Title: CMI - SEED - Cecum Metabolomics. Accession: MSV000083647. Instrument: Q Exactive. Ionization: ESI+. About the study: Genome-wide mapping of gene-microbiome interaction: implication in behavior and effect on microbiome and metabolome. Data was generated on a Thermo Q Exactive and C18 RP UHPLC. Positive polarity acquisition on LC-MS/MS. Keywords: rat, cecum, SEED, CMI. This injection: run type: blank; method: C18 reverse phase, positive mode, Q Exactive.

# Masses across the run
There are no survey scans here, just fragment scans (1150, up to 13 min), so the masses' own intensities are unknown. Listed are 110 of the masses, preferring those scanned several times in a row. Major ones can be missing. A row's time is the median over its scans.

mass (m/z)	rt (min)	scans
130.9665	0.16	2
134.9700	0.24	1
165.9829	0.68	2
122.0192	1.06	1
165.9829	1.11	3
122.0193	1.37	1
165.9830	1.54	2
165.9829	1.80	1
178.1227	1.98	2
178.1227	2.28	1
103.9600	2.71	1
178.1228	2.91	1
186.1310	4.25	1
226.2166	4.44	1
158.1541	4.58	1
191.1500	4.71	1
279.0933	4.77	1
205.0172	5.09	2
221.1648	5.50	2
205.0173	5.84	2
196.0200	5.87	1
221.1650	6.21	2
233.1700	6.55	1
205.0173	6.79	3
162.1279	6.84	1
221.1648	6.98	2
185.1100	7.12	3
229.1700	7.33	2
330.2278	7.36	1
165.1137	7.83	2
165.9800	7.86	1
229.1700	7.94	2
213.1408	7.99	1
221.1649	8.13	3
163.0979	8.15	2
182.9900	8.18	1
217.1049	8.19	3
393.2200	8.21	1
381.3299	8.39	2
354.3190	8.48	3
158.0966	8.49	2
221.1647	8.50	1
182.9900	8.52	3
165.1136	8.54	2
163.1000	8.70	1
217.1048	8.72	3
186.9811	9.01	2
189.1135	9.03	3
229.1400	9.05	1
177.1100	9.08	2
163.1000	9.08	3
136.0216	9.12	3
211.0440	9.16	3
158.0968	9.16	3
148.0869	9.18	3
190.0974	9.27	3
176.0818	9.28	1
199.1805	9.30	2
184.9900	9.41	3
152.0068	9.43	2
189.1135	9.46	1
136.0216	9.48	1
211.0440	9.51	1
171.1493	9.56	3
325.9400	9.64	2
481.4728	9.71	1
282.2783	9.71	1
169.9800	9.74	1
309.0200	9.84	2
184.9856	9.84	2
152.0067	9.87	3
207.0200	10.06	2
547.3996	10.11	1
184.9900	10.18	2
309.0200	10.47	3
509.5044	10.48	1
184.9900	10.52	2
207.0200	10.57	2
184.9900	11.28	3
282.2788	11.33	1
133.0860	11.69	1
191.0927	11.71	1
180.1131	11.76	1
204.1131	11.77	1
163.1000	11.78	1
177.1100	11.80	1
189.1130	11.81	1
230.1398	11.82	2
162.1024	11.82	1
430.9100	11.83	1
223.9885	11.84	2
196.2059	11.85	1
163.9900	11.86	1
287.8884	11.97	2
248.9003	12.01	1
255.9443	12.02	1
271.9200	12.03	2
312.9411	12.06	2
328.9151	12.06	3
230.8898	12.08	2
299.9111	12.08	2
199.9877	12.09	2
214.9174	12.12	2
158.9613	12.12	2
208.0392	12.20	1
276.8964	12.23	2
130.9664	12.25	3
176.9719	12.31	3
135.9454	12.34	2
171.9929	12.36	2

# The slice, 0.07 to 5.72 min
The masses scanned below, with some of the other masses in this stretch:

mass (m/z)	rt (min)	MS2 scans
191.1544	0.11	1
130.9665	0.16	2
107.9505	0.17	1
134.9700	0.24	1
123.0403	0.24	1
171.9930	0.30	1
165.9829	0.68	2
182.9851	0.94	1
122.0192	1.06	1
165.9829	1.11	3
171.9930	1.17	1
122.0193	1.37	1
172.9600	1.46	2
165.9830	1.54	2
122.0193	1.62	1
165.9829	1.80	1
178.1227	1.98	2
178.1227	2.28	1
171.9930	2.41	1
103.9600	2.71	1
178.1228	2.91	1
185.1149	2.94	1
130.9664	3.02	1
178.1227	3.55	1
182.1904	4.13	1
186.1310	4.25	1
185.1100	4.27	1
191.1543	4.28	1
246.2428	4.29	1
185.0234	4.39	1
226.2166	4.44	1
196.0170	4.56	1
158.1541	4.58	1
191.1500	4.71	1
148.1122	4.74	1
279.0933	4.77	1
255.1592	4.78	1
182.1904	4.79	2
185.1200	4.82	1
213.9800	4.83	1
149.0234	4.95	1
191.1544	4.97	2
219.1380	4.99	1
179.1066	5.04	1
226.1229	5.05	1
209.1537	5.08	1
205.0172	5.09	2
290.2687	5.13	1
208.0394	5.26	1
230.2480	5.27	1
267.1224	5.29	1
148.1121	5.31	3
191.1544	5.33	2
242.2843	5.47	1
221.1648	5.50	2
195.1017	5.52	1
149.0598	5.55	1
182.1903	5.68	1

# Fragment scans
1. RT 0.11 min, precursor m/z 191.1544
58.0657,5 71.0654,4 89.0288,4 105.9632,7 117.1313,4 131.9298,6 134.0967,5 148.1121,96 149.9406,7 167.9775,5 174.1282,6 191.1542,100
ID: C12H19N2+; most likely C12H18N2 as [M+H]+. No structure assigned. Confidence 0.89.
Assigned peaks: 58.0657 = C3H8N+ | 134.0967 = C9H12N+ loss of C3H7N | 148.1121 = C10H14N+ loss of C2H5N | 174.1282 = C12H16N+ loss of NH3 | 191.1542 = precursor

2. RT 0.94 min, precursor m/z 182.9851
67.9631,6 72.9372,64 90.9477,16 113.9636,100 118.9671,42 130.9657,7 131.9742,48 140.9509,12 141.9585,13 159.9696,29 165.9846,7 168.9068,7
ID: Reads as inorganic or metal-containing ion. Confidence 0.80.

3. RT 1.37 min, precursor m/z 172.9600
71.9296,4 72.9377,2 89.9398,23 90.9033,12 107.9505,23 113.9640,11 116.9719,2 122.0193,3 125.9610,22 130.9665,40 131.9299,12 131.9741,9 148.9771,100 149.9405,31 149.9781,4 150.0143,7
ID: Reads as inorganic or metal-containing ion. Confidence 0.80.

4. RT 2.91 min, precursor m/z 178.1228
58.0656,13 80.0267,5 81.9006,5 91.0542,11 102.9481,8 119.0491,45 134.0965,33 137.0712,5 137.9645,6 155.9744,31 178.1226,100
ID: C11H16NO+; most likely C11H16NO as [M]+. No structure assigned. Confidence 0.81.
Possible structures for C11H16NO [M]+ (probability): trimethyl(phenacyl)azanium, C[N+](C)(C)CC(=O)c1ccccc1: 0.15 | (2-formylphenyl)methyl-trimethylazanium, C[N+](C)(C)Cc1ccccc1C=O: 0.13 | (4-formylphenyl)methyl-trimethylazanium, C[N+](C)(C)Cc1ccc(C=O)cc1: 0.04 | none of these: 0.68
Assigned peaks: 58.0656 = C3H8N+ | 91.0542 = C7H7+ loss of C4H9NO | 119.0491 = C8H7O+ loss of C3H9N | 134.0965 = C9H12N+ loss of C2H4O | 178.1226 = precursor

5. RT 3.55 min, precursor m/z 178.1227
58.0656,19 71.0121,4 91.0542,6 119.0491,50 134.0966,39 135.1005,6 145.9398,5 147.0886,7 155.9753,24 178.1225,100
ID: C11H16NO+; most likely C11H15NO as [M+H]+. No structure assigned. Confidence 0.91.
Assigned peaks: 58.0656 = C3H8N+ | 91.0542 = C7H7+ loss of C4H9NO | 119.0491 = C8H7O+ loss of C3H9N | 134.0966 = C9H12N+ loss of C2H4O | 178.1225 = precursor

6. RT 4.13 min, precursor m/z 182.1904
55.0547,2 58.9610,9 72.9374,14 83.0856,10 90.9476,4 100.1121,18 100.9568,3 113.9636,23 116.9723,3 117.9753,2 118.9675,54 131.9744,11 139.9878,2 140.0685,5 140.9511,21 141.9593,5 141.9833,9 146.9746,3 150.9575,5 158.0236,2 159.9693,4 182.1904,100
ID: Ion formula C12H24N+; adduct and structure open.

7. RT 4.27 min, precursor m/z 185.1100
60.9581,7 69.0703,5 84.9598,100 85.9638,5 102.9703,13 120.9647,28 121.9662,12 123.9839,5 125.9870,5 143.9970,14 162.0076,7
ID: Reads as inorganic or metal-containing ion. Confidence 0.80.

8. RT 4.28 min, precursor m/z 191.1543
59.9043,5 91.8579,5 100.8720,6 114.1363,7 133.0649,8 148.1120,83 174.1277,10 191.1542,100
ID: C12H19N2+; most likely C12H18N2 as [M+H]+. No structure assigned. This scan alone may not settle the call. Confidence 0.87.
Assigned peaks: 148.1120 = C10H14N+ loss of C2H5N | 174.1277 = C12H16N+ loss of NH3 | 191.1542 = precursor

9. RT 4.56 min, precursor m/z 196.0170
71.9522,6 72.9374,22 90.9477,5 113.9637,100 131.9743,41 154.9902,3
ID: Reads as inorganic or metal-containing ion. Confidence 0.80.

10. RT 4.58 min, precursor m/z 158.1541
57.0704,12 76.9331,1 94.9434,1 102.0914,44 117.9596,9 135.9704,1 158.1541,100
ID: C9H20NO+; most likely C9H19NO as [M+H]+. No structure assigned. Confidence 0.97.
Assigned peaks: 57.0704 = C4H9+ | 102.0914 = C5H12NO+ loss of C4H8 | 158.1541 = precursor

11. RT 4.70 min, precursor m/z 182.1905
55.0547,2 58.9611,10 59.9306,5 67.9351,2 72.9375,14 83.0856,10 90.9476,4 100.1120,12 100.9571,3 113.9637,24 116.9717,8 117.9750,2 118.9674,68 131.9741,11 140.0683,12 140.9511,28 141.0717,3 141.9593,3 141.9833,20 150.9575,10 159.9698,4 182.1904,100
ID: Ion formula C12H24N+; adduct and structure open. Much of the strong signal is not assigned to this ion.

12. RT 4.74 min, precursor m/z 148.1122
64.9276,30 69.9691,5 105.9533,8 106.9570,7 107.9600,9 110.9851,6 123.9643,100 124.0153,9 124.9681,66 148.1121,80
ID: Ion formula probably C10H14N+. May be an in-source fragment. Much of the strong signal is not assigned to this ion.

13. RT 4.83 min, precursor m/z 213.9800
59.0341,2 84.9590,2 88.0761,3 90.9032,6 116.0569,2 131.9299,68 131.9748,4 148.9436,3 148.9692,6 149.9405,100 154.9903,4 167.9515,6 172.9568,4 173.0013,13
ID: Reads as inorganic or metal-containing ion. Confidence 0.80.

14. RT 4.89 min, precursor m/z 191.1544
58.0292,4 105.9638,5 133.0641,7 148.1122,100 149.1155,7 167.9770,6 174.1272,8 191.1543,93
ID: C12H19N2+; most likely C12H18N2 as [M+H]+. No structure assigned. Confidence 0.95.
Assigned peaks: 148.1122 = C10H14N+ loss of C2H5N | 174.1272 = C12H16N+ loss of NH3 | 191.1543 = precursor

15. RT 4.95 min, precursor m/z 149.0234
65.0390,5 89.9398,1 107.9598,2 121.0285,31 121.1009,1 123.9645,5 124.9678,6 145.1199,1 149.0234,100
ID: Ion formula C8H5O3+; adduct and structure open. Confidence 0.94.
Assigned peaks: 65.0390 = C5H5+ loss of C3O3 | 121.0285 = C7H5O2+ loss of CO | 149.0234 = precursor

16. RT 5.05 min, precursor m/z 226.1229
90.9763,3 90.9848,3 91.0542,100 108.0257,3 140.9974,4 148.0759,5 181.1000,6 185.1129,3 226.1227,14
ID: Ion formula C15H16NO+; adduct and structure open. Confidence 1.00.
Assigned peaks: 91.0542 = C7H7+ | 148.0759 = C9H10NO+ loss of C6H6 | 226.1227 = precursor

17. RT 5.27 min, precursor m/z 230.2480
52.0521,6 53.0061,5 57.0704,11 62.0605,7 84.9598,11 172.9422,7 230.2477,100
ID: Ion formula probably C14H32NO+.

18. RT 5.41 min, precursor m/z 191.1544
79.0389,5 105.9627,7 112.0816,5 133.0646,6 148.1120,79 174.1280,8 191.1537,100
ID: C12H19N2+; most likely C12H18N2 as [M+H]+. No structure assigned. Confidence 0.92.
Assigned peaks: 148.1120 = C10H14N+ loss of C2H5N | 174.1280 = C12H16N+ loss of NH3 | 191.1537 = precursor

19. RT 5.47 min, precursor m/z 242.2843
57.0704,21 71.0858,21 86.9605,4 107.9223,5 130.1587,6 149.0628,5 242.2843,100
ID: Ion formula C16H36N+; adduct and structure open. Confidence 1.00.
Assigned peaks: 57.0704 = C4H9+ | 71.0858 = C5H11+ | 130.1587 = C8H20N+ | 242.2843 = precursor

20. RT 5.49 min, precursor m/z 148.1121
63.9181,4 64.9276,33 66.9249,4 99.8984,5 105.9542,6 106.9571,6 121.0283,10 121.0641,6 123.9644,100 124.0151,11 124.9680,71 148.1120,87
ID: Ion formula C10H14N+; adduct and structure open. This scan alone may not settle the call. Much of the strong signal is not assigned to this ion.

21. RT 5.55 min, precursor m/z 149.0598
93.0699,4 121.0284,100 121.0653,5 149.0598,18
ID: Ion formula C9H9O2+; adduct and structure open. Confidence 1.00.
Assigned peaks: 121.0284 = C7H5O2+ loss of C2H4 | 121.0653 = C8H9O+ loss of CO | 149.0598 = precursor

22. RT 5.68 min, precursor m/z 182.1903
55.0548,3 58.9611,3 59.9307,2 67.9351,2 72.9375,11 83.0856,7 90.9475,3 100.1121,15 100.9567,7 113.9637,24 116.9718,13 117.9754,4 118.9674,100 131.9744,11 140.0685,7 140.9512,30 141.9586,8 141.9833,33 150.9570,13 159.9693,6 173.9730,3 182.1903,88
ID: Ion formula C12H24N+; adduct and structure open. Much of the strong signal is not assigned to this ion.

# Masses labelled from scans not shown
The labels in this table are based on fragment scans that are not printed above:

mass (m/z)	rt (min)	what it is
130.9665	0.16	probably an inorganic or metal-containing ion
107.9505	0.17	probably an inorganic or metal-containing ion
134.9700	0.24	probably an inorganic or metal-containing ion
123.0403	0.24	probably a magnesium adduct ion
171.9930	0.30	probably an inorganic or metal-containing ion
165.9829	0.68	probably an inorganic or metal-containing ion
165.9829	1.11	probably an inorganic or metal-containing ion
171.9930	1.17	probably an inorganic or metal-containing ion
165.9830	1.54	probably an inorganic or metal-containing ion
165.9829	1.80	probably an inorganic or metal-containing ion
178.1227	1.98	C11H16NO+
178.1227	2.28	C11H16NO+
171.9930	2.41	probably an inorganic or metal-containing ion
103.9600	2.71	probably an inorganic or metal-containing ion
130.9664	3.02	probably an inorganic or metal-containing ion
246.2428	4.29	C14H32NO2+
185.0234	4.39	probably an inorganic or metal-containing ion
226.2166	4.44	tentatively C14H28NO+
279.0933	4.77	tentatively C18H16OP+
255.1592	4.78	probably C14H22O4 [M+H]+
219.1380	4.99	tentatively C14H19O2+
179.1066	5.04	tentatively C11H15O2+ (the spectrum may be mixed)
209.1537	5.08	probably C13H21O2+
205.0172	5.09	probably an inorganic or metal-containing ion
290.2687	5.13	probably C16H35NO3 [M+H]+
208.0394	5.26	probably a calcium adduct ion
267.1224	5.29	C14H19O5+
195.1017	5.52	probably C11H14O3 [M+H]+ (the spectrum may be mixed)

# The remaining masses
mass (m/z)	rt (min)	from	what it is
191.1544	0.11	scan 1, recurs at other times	probably C12H18N2 [M+H]+ (perhaps background, or a peak's tail)
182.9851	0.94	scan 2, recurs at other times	probably an inorganic or metal-containing ion (perhaps background, or a peak's tail)
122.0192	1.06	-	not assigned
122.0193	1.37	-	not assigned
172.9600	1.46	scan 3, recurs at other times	probably an inorganic or metal-containing ion (perhaps background, or a peak's tail)
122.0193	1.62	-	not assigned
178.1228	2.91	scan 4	probably C11H16NO [M]+
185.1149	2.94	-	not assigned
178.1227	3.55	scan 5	probably C11H15NO [M+H]+
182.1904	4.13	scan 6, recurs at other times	probably C12H24N+ (perhaps background, or a peak's tail)
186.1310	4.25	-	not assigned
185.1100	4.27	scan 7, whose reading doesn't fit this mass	not assigned
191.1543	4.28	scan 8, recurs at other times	probably C12H18N2 [M+H]+ (perhaps background, or a peak's tail)
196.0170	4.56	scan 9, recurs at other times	probably an inorganic or metal-containing ion (perhaps background, or a peak's tail)
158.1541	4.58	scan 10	probably C9H19NO [M+H]+
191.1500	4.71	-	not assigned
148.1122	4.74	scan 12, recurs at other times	tentatively C10H14N+ (the spectrum may be mixed) (perhaps background, or a peak's tail)
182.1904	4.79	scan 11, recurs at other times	probably C12H24N+ (the spectrum may be mixed) (perhaps background, or a peak's tail)
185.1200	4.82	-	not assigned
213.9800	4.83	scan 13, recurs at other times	probably an inorganic or metal-containing ion (perhaps background, or a peak's tail)
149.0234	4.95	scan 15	C8H5O3+
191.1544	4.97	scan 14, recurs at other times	probably C12H18N2 [M+H]+ (perhaps background, or a peak's tail)
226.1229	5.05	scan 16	C15H16NO+
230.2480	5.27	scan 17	tentatively C14H32NO+
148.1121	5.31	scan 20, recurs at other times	probably C10H14N+ (the spectrum may be mixed) (perhaps background, or a peak's tail)
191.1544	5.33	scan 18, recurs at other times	probably C12H18N2 [M+H]+ (perhaps background, or a peak's tail)
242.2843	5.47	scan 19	C16H36N+
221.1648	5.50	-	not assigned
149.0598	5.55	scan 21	C9H9O2+
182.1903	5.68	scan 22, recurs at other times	probably C12H24N+ (the spectrum may be mixed) (perhaps background, or a peak's tail)